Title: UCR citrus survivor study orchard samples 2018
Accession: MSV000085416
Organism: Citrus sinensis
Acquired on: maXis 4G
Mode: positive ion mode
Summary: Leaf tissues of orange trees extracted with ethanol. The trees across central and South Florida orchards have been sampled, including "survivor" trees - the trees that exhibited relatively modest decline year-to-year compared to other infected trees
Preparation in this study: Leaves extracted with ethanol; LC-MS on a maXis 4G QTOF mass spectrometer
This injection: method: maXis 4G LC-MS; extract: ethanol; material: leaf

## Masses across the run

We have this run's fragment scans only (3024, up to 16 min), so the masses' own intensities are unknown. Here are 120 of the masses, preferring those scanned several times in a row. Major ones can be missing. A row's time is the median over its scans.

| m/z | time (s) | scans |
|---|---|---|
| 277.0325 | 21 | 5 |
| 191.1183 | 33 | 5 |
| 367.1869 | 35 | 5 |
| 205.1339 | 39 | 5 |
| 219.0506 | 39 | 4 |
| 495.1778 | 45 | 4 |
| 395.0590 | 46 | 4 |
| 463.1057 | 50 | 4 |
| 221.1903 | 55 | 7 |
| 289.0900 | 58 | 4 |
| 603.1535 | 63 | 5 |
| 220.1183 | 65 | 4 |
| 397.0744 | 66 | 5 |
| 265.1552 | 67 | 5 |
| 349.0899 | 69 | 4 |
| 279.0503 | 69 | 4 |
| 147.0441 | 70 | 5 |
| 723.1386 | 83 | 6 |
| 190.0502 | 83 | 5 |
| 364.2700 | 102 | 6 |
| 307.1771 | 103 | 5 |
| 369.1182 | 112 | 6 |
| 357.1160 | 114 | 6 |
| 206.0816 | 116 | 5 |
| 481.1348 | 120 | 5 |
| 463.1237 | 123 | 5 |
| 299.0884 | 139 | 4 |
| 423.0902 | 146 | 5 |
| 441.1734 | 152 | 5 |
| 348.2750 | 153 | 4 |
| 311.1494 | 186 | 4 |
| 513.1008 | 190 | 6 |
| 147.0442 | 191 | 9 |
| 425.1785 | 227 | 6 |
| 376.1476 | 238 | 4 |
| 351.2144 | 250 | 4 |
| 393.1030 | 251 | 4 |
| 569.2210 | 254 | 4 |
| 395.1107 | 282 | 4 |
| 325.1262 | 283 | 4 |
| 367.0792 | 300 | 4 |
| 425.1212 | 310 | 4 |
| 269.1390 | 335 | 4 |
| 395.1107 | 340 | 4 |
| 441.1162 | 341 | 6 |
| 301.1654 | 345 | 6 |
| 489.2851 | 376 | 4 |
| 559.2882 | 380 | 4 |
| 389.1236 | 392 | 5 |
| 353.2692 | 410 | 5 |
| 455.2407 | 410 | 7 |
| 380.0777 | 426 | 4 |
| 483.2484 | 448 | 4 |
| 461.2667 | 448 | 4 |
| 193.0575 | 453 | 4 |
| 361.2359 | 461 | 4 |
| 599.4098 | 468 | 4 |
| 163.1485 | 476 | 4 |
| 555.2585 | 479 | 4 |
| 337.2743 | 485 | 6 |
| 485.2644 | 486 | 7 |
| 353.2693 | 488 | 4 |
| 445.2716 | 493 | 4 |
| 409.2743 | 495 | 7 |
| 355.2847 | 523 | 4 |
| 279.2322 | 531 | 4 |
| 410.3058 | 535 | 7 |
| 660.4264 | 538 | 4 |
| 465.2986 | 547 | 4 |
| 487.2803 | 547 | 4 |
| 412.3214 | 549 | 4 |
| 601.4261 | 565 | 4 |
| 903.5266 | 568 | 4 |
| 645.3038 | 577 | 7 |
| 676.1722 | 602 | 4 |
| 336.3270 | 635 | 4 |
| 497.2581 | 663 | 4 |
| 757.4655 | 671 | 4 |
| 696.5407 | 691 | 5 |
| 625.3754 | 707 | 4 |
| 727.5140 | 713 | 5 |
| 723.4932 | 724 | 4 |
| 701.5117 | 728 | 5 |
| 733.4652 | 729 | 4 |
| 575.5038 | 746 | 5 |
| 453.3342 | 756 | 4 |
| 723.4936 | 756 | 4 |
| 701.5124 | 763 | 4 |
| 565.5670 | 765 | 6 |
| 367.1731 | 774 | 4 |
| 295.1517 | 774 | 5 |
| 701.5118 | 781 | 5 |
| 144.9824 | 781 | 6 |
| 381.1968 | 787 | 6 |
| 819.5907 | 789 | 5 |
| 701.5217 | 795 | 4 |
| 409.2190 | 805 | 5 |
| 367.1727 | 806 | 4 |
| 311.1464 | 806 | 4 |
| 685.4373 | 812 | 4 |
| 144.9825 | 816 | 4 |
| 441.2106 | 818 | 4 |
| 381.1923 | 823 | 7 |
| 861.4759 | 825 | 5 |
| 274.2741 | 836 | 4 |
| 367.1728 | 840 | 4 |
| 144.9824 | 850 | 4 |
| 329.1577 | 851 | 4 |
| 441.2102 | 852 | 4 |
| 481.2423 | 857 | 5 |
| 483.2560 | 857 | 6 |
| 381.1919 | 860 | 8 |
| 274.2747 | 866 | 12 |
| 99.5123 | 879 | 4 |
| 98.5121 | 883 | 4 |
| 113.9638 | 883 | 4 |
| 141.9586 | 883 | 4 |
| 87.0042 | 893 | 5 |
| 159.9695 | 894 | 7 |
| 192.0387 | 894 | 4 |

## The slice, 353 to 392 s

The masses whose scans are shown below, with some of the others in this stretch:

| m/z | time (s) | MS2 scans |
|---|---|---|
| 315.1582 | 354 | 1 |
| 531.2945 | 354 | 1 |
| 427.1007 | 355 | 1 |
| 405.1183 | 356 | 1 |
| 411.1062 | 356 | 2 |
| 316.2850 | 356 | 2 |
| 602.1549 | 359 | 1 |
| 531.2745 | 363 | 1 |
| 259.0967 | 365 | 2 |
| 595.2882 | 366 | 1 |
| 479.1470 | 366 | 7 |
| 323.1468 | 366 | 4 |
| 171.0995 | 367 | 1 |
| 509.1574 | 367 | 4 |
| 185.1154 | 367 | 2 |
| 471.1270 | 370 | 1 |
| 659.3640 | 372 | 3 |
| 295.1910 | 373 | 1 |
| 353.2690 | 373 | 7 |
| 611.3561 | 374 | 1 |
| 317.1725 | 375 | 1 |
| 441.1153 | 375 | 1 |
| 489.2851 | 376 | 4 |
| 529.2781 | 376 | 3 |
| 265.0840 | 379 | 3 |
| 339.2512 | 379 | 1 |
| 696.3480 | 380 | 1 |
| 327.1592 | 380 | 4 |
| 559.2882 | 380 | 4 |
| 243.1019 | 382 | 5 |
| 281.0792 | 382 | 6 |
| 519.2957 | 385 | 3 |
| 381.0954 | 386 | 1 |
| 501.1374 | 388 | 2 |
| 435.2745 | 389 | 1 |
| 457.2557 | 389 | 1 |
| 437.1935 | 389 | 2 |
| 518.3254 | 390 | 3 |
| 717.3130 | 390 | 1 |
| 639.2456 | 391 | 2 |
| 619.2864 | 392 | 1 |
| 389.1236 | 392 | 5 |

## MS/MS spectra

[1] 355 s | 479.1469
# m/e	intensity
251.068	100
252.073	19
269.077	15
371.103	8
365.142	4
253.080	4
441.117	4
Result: Tentative composition C28H24NaO6+. This scan alone may not settle the call. Estimated probability 0.90.
Fragment ions: 371.103 = C25H16NaO2+; 251.068 = C14H12NaO3+

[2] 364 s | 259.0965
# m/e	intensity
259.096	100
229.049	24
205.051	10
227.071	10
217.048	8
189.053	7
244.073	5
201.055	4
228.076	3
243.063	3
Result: C15H15O4+; most likely C15H14O4 as [M+H]+. No structure assigned. Estimated probability 0.90.
Chance of each structure for C15H14O4 [M+H]+: Xanthoxyletin, COc1c2c(cc3oc(=O)ccc13)OC(C)(C)C=C2, p=0.24; 5-Methoxyseselin, COc1cc2c(c3oc(=O)ccc13)C=CC(C)(C)O2, p=0.07; something else, p=0.69
Fragment ions: 259.096 = C15H15O4+ precursor; 244.073 = C14H12O4+•; 229.049 = C13H9O4+ (C2H6 lost); 227.071 = C14H11O3+ (CH4O lost); 205.051 = C11H9O4+ (C4H6 lost); 201.055 = C12H9O3+ (C3H6O lost)

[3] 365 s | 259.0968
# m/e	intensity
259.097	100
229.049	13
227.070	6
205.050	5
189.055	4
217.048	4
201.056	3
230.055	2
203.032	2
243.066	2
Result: C15H15O4+; most likely C15H14O4 as [M+H]+. No structure assigned. Estimated probability 0.91. Class: Coumarins and derivatives.
Chance of each structure for C15H14O4 [M+H]+: Xanthoxyletin, COc1c2c(cc3oc(=O)ccc13)OC(C)(C)C=C2, p=0.24; 5-Methoxyseselin, COc1cc2c(c3oc(=O)ccc13)C=CC(C)(C)O2, p=0.07; something else, p=0.69
Fragment ions: 259.097 = C15H15O4+ precursor; 229.049 = C13H9O4+ (C2H6 lost); 227.070 = C14H11O3+ (CH4O lost); 205.050 = C11H9O4+ (C4H6 lost); 189.055 = C11H9O3+ (C4H6O lost)

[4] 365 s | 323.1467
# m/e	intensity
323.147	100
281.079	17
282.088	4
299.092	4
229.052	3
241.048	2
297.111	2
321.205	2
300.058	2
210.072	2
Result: Tentative composition C15H24NaO6+. May be an in-source fragment.

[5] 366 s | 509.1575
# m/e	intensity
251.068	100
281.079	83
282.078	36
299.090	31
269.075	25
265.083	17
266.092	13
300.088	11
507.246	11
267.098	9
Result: Reads as metal adduct ion. Estimated probability 0.57.

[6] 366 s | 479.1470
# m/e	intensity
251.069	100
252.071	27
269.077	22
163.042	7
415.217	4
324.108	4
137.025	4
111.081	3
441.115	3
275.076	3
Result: Tentative composition C28H24NaO6+. This ion alone may not settle the call.

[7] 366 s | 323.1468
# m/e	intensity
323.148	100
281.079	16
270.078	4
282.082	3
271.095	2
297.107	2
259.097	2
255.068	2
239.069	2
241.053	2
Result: Tentative composition C15H24NaO6+. May be an in-source fragment.

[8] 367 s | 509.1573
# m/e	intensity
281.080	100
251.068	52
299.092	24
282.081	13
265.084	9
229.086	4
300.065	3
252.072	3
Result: C29H26NaO7+; most likely C29H26O7 as [M+Na]+. No structure assigned. This scan alone may not settle the call. Estimated probability 0.86.
Fragment ions: 299.092 = C17H15O5+; 281.080 = C17H13O4+; 265.084 = C15H14NaO3+; 251.068 = C14H12NaO3+; 229.086 = C14H13O3+

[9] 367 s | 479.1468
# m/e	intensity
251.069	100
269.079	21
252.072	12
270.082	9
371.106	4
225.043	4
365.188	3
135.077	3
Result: Composition C28H24NaO6+; not identified further.

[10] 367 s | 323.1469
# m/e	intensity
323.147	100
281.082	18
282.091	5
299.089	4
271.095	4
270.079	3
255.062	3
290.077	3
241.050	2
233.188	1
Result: Tentative composition C15H24NaO6+. May be an in-source fragment.

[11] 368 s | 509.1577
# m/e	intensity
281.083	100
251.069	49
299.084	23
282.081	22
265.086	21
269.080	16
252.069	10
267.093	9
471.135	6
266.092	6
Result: Reads as metal adduct ion. Estimated probability 0.57.

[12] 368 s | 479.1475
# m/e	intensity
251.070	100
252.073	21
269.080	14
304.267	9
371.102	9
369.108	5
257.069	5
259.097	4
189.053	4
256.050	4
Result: Composition C28H24NaO6+; not identified further. This scan alone may not settle the call. Estimated probability 0.97.
Fragment ions: 269.080 = C16H13O4+; 259.097 = C15H15O4+; 251.070 = C16H11O3+; 189.053 = C9H10NaO3+

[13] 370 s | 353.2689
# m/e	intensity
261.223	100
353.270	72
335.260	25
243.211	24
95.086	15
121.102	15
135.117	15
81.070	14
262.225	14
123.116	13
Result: Composition C21H37O4+; not identified further.

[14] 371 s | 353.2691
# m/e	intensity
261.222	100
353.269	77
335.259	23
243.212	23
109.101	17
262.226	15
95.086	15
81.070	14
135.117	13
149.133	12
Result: Composition C21H37O4+; not identified further. Estimated probability 1.00. Class: Fatty Acyls.
Fragment ions: 353.269 = C21H37O4+ precursor; 335.259 = C21H35O3+ (H2O lost); 261.222 = C18H29O+ (C3H8O3 lost); 149.133 = C11H17+; 135.117 = C10H15+; 109.101 = C8H13+; 95.086 = C7H11+; 81.070 = C6H9+

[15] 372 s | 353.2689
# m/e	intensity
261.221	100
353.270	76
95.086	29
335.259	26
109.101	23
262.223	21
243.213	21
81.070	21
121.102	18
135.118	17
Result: Composition C21H37O4+; not identified further. Estimated probability 1.00.
Fragment ions: 353.270 = C21H37O4+ precursor; 335.259 = C21H35O3+ (H2O lost); 261.221 = C18H29O+ (C3H8O3 lost); 135.118 = C10H15+; 121.102 = C9H13+; 109.101 = C8H13+; 95.086 = C7H11+; 81.070 = C6H9+

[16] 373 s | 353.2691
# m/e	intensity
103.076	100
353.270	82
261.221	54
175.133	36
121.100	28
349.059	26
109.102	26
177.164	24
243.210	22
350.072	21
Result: Tentative composition C21H37O4+.

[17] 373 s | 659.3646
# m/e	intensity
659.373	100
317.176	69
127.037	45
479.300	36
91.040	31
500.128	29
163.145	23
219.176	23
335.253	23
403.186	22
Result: Losses from the precursor: C6H12O6 to 479.300. Fragments with one fitting formula: 163.145 C7H19N2O2+. No formula scored well. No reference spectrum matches.

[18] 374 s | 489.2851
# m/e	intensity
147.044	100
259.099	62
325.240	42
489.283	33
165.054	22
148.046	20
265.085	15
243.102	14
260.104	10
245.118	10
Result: Tentative composition C28H41O7+. This scan alone may not settle the call.

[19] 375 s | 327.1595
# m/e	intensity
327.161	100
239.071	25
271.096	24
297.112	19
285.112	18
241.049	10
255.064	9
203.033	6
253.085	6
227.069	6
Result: C20H23O4+; most likely C20H22O4 as [M+H]+. No structure assigned. Estimated probability 0.97.
Chance of each structure for C20H22O4 [M+H]+: Dentatin, C=CC(C)(C)c1c2c(c(OC)c3ccc(=O)oc13)C=CC(C)(C)O2, p=0.29; C=CC(C)(C)c1c(OC)c2c(c3ccc(=O)oc13)OC(C)(C)C=C2, p=0.17; something else, p=0.54
Fragment ions: 327.161 = C20H23O4+ precursor; 297.112 = C18H17O4+ (C2H6 lost); 285.112 = C17H17O4+ (C3H6 lost); 271.096 = C16H15O4+ (C4H8 lost); 241.049 = C14H9O4+ (C6H14 lost); 239.071 = C15H11O3+ (C5H12O lost); 227.069 = C14H11O3+; 203.033 = C11H7O4+

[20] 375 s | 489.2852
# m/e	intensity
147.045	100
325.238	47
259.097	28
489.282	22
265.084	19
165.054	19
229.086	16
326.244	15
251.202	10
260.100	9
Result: Tentative composition C28H41O7+. This scan alone may not settle the call.

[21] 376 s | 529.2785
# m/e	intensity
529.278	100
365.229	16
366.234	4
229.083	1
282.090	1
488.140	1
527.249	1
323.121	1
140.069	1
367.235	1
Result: Tentative composition C28H42NaO8+. This scan alone may not settle the call. Estimated probability 0.79.
Chance of each structure for C28H42O8 [M+Na]+: C=C1CC2OC3C4C(CC(C)C(OC(=O)CCC)C24)C(C)COC3(C)C(OC(C)=O)CC1OC(C)=O, p=0.14; klyxumollin A, C=C1C(OC(C)=O)C(OC(C)=O)C(C(C)C)C2C1C1CC(C)C(=O)CCC(C)(OC(=O)CCC)C2O1, p=0.06; something else, p=0.80
Fragment ions: 529.278 = C28H42NaO8+ precursor; 365.229 = C19H34NaO5+; 229.083 = C12H14NaO3+

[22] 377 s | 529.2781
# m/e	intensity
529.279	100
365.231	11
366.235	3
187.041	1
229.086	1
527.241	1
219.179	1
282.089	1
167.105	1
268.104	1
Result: Tentative composition C28H42NaO8+. This scan alone may not settle the call. Estimated probability 0.80.
Chance of each structure for C28H42O8 [M+Na]+: C=C1CC2OC3C4C(CC(C)C(OC(=O)CCC)C24)C(C)COC3(C)C(OC(C)=O)CC1OC(C)=O, p=0.14; klyxumollin A, C=C1C(OC(C)=O)C(OC(C)=O)C(C(C)C)C2C1C1CC(C)C(=O)CCC(C)(OC(=O)CCC)C2O1, p=0.06; something else, p=0.80
Fragment ions: 529.279 = C28H42NaO8+ precursor; 365.231 = C21H33O5+; 229.086 = C14H13O3+

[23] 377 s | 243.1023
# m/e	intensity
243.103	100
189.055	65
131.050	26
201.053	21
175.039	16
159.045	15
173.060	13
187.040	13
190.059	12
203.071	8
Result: Composition C15H15O3+; not identified further. Estimated probability 1.00.
Fragment ions: 243.103 = C15H15O3+ precursor; 203.071 = C12H11O3+ (C3H4 lost); 189.055 = C11H9O3+ (C4H6 lost); 187.040 = C11H7O3+ (C4H8 lost); 175.039 = C10H7O3+ (C5H8 lost); 173.060 = C11H9O2+ (C4H6O lost); 159.045 = C10H7O2+ (C5H8O lost); 131.050 = C9H7O+

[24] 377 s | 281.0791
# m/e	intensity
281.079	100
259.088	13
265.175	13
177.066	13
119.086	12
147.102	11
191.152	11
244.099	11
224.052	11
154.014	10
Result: Tentative composition C15H14NaO4+. This scan alone may not settle the call.

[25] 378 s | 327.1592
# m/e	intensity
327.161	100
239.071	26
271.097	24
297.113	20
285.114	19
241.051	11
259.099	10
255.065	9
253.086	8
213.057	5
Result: C20H23O4+; most likely C20H22O4 as [M+H]+. No structure assigned. Estimated probability 0.97.
Chance of each structure for C20H22O4 [M+H]+: Dentatin, C=CC(C)(C)c1c2c(c(OC)c3ccc(=O)oc13)C=CC(C)(C)O2, p=0.29; C=CC(C)(C)c1c(OC)c2c(c3ccc(=O)oc13)OC(C)(C)C=C2, p=0.17; something else, p=0.54
Fragment ions: 327.161 = C20H23O4+ precursor; 297.113 = C18H17O4+ (C2H6 lost); 271.097 = C16H15O4+ (C4H8 lost); 255.065 = C15H11O4+ (C5H12 lost); 253.086 = C16H13O3+ (C4H10O lost); 241.051 = C14H9O4+ (C6H14 lost); 239.071 = C15H11O3+ (C5H12O lost)

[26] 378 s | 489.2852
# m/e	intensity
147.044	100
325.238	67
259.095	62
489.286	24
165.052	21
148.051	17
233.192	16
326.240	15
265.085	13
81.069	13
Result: Tentative composition C28H41O7+. Estimated probability 0.58.
Fragment ions: 489.286 = C28H41O7+ precursor; 325.238 = C19H33O4+; 265.085 = C17H13O3+; 147.044 = C9H7O2+; 81.069 = C6H9+

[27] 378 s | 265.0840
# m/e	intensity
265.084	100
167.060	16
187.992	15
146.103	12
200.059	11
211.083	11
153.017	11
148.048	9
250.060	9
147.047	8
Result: Composition C15H14NaO3+; not identified further. This ion alone may not settle the call.

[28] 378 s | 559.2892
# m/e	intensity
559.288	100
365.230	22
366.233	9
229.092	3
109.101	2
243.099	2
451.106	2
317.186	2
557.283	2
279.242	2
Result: Tentative composition C29H44NaO9+. This scan alone may not settle the call. Estimated probability 0.78.
Chance of each structure for C29H44O9 [M+Na]+: CCC(C)C(=O)OC1CCC2(CO2)C2(COC(C)=O)C(OC(C)=O)CC(C)C(C)(C3CC4CCOC4O3)C12, p=0.10; Ajubractin C, CCC(C)C(=O)OC1CCC2C(C)(C3CC4CCOC4O3)C(C)CC(OC(C)=O)C2(COC(C)=O)C12CO2, p=0.07; something else, p=0.83
Fragment ions: 365.230 = C19H34NaO5+; 243.099 = C13H16NaO3+; 229.092 = C7H17O8+; 109.101 = C8H13+

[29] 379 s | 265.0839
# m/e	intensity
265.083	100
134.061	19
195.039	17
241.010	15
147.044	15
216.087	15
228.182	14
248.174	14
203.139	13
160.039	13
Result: Composition C15H14NaO3+; not identified further. This ion alone may not settle the call. Some main peaks are unassigned, so the spectrum may be mixed.

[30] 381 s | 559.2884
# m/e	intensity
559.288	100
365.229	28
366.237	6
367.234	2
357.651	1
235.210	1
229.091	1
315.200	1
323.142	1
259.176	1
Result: Tentative composition C29H44NaO9+. This scan alone may not settle the call. Estimated probability 0.79.
Chance of each structure for C29H44O9 [M+Na]+: CCC(C)C(=O)OC1CCC2(CO2)C2(COC(C)=O)C(OC(C)=O)CC(C)C(C)(C3CC4CCOC4O3)C12, p=0.10; Ajubractin C, CCC(C)C(=O)OC1CCC2C(C)(C3CC4CCOC4O3)C(C)CC(OC(C)=O)C2(COC(C)=O)C12CO2, p=0.07; something else, p=0.83
Fragment ions: 559.288 = C29H44NaO9+ precursor; 365.229 = C19H34NaO5+

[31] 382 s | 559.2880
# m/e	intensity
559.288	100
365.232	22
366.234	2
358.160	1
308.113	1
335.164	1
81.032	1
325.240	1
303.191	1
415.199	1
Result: Tentative composition C29H44NaO9+. This scan alone may not settle the call. Estimated probability 0.79.
Chance of each structure for C29H44O9 [M+Na]+: CCC(C)C(=O)OC1CCC2(CO2)C2(COC(C)=O)C(OC(C)=O)CC(C)C(C)(C3CC4CCOC4O3)C12, p=0.10; Ajubractin C, CCC(C)C(=O)OC1CCC2C(C)(C3CC4CCOC4O3)C(C)CC(OC(C)=O)C2(COC(C)=O)C12CO2, p=0.07; something else, p=0.83
Fragment ions: 365.232 = C21H33O5+

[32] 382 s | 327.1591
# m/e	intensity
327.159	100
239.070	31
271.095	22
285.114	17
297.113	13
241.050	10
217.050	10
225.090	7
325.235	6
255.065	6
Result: C20H23O4+; most likely C20H22O4 as [M+H]+. No structure assigned. Estimated probability 0.96.
Chance of each structure for C20H22O4 [M+H]+: Dentatin, C=CC(C)(C)c1c2c(c(OC)c3ccc(=O)oc13)C=CC(C)(C)O2, p=0.29; C=CC(C)(C)c1c(OC)c2c(c3ccc(=O)oc13)OC(C)(C)C=C2, p=0.17; something else, p=0.54
Fragment ions: 327.159 = C20H23O4+ precursor; 297.113 = C18H17O4+ (C2H6 lost); 255.065 = C15H11O4+ (C5H12 lost); 241.050 = C14H9O4+ (C6H14 lost); 239.070 = C15H11O3+ (C5H12O lost); 217.050 = C12H9O4+

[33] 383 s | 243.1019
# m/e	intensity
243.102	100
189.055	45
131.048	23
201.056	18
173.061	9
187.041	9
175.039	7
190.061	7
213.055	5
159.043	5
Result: Composition C15H15O3+; not identified further. This scan alone may not settle the call.

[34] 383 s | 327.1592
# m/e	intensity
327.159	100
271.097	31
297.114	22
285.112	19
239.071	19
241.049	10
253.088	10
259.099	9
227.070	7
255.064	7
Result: C20H23O4+; most likely C20H22O4 as [M+H]+. No structure assigned. This scan alone may not settle the call. Estimated probability 0.84.
Chance of each structure for C20H22O4 [M+H]+: Dentatin, C=CC(C)(C)c1c2c(c(OC)c3ccc(=O)oc13)C=CC(C)(C)O2, p=0.30; C=CCc1cc(OC)c(O)c(-c2cc(CC=C)c(O)c(OC)c2)c1, p=0.09; C=CCc1cc(O)c(O)c(-c2cc(CC=C)cc(OC)c2OC)c1, p=0.07; something else, p=0.54
Fragment ions: 327.159 = C20H23O4+ precursor; 285.112 = C17H17O4+ (C3H6 lost); 271.097 = C16H15O4+ (C4H8 lost); 241.049 = C14H9O4+ (C6H14 lost); 239.071 = C15H11O3+ (C5H12O lost); 227.070 = C14H11O3+

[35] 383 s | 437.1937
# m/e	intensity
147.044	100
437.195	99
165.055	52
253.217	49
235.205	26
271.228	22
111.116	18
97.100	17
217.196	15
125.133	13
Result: Tentative composition C24H30NaO6+. This scan alone may not settle the call. Estimated probability 0.81.
Fragment ions: 437.195 = C24H30NaO6+ precursor; 217.196 = C16H25+; 165.055 = C9H9O3+; 147.044 = C9H7O2+; 125.133 = C9H17+; 111.116 = C8H15+; 97.100 = C7H13+

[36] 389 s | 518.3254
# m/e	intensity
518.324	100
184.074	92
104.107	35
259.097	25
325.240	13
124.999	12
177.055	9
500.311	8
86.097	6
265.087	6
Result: LPC 18:3, C26H48NO7P, [M+H]+; lysophosphatidylcholine by its class-specific fragments.
Fragment ions: 518.324 = C26H49NO7P+ precursor; 259.097 = C15H15O4+; 184.074 = C5H15NO4P+; 177.055 = C10H9O3+; 124.999 = C2H6O4P+; 104.107 = C5H14NO+; 86.097 = C5H12N+

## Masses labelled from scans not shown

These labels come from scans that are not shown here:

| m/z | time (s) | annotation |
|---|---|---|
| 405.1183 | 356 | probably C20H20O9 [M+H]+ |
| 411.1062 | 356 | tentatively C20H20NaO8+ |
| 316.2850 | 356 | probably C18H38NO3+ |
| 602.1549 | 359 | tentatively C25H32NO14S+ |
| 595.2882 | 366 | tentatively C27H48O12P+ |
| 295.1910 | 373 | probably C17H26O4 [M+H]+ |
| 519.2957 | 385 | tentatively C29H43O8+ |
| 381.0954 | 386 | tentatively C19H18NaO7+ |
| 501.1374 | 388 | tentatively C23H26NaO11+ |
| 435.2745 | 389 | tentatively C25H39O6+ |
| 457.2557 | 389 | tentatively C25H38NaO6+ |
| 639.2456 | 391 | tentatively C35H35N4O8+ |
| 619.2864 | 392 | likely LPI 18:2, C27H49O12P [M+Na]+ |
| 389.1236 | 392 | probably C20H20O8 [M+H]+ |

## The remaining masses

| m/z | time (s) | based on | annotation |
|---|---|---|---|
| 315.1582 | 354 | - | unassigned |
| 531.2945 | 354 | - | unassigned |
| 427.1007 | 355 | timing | probably [M+Na]+ of the molecule that gives 405.1183 (C20H20O9) |
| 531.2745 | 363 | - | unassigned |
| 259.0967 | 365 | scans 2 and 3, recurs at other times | probably C15H14O4 [M+H]+ (perhaps background, or a peak's tail) |
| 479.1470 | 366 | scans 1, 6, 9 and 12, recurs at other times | tentatively C28H24NaO6+ (perhaps background, or a peak's tail) |
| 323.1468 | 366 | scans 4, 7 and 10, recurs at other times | tentatively C15H24NaO6+ (perhaps background, or a peak's tail) |
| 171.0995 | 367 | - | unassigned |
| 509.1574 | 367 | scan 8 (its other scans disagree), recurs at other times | probably C29H26O7 [M+Na]+ (perhaps background, or a peak's tail) |
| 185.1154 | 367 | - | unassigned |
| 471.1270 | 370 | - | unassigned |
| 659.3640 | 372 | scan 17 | unassigned |
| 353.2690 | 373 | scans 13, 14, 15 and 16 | probably C21H37O4+ |
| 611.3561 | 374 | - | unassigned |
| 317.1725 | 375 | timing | probably [M+Na]+ of the molecule that gives 295.1910 (C17H26O4) |
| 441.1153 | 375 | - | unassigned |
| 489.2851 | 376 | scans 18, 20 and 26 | tentatively C28H41O7+ |
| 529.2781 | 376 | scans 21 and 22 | tentatively C28H42NaO8+ |
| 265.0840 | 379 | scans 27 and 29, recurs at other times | probably C15H14NaO3+ (perhaps background, or a peak's tail) |
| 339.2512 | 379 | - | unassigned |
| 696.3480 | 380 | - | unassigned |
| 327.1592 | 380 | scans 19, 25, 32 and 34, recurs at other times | probably C20H22O4 [M+H]+ (perhaps background, or a peak's tail) |
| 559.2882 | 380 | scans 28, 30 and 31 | tentatively C29H44NaO9+ |
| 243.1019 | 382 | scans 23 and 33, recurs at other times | C15H15O3+ (perhaps background, or a peak's tail) |
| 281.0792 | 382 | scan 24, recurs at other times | tentatively C15H14NaO4+ (perhaps background, or a peak's tail) |
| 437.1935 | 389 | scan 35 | tentatively C24H30NaO6+ |
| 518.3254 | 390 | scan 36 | LPC 18:3, C26H48NO7P [M+H]+ |
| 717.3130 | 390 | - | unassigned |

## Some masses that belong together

- At 356 s, 2 masses probably come from one molecule, C20H20O9: 405.1183 [M+H]+ and 427.1007 [M+Na]+.
- At 373 s, 2 masses probably come from one molecule, C17H26O4: 295.1910 [M+H]+ and 317.1725 [M+Na]+.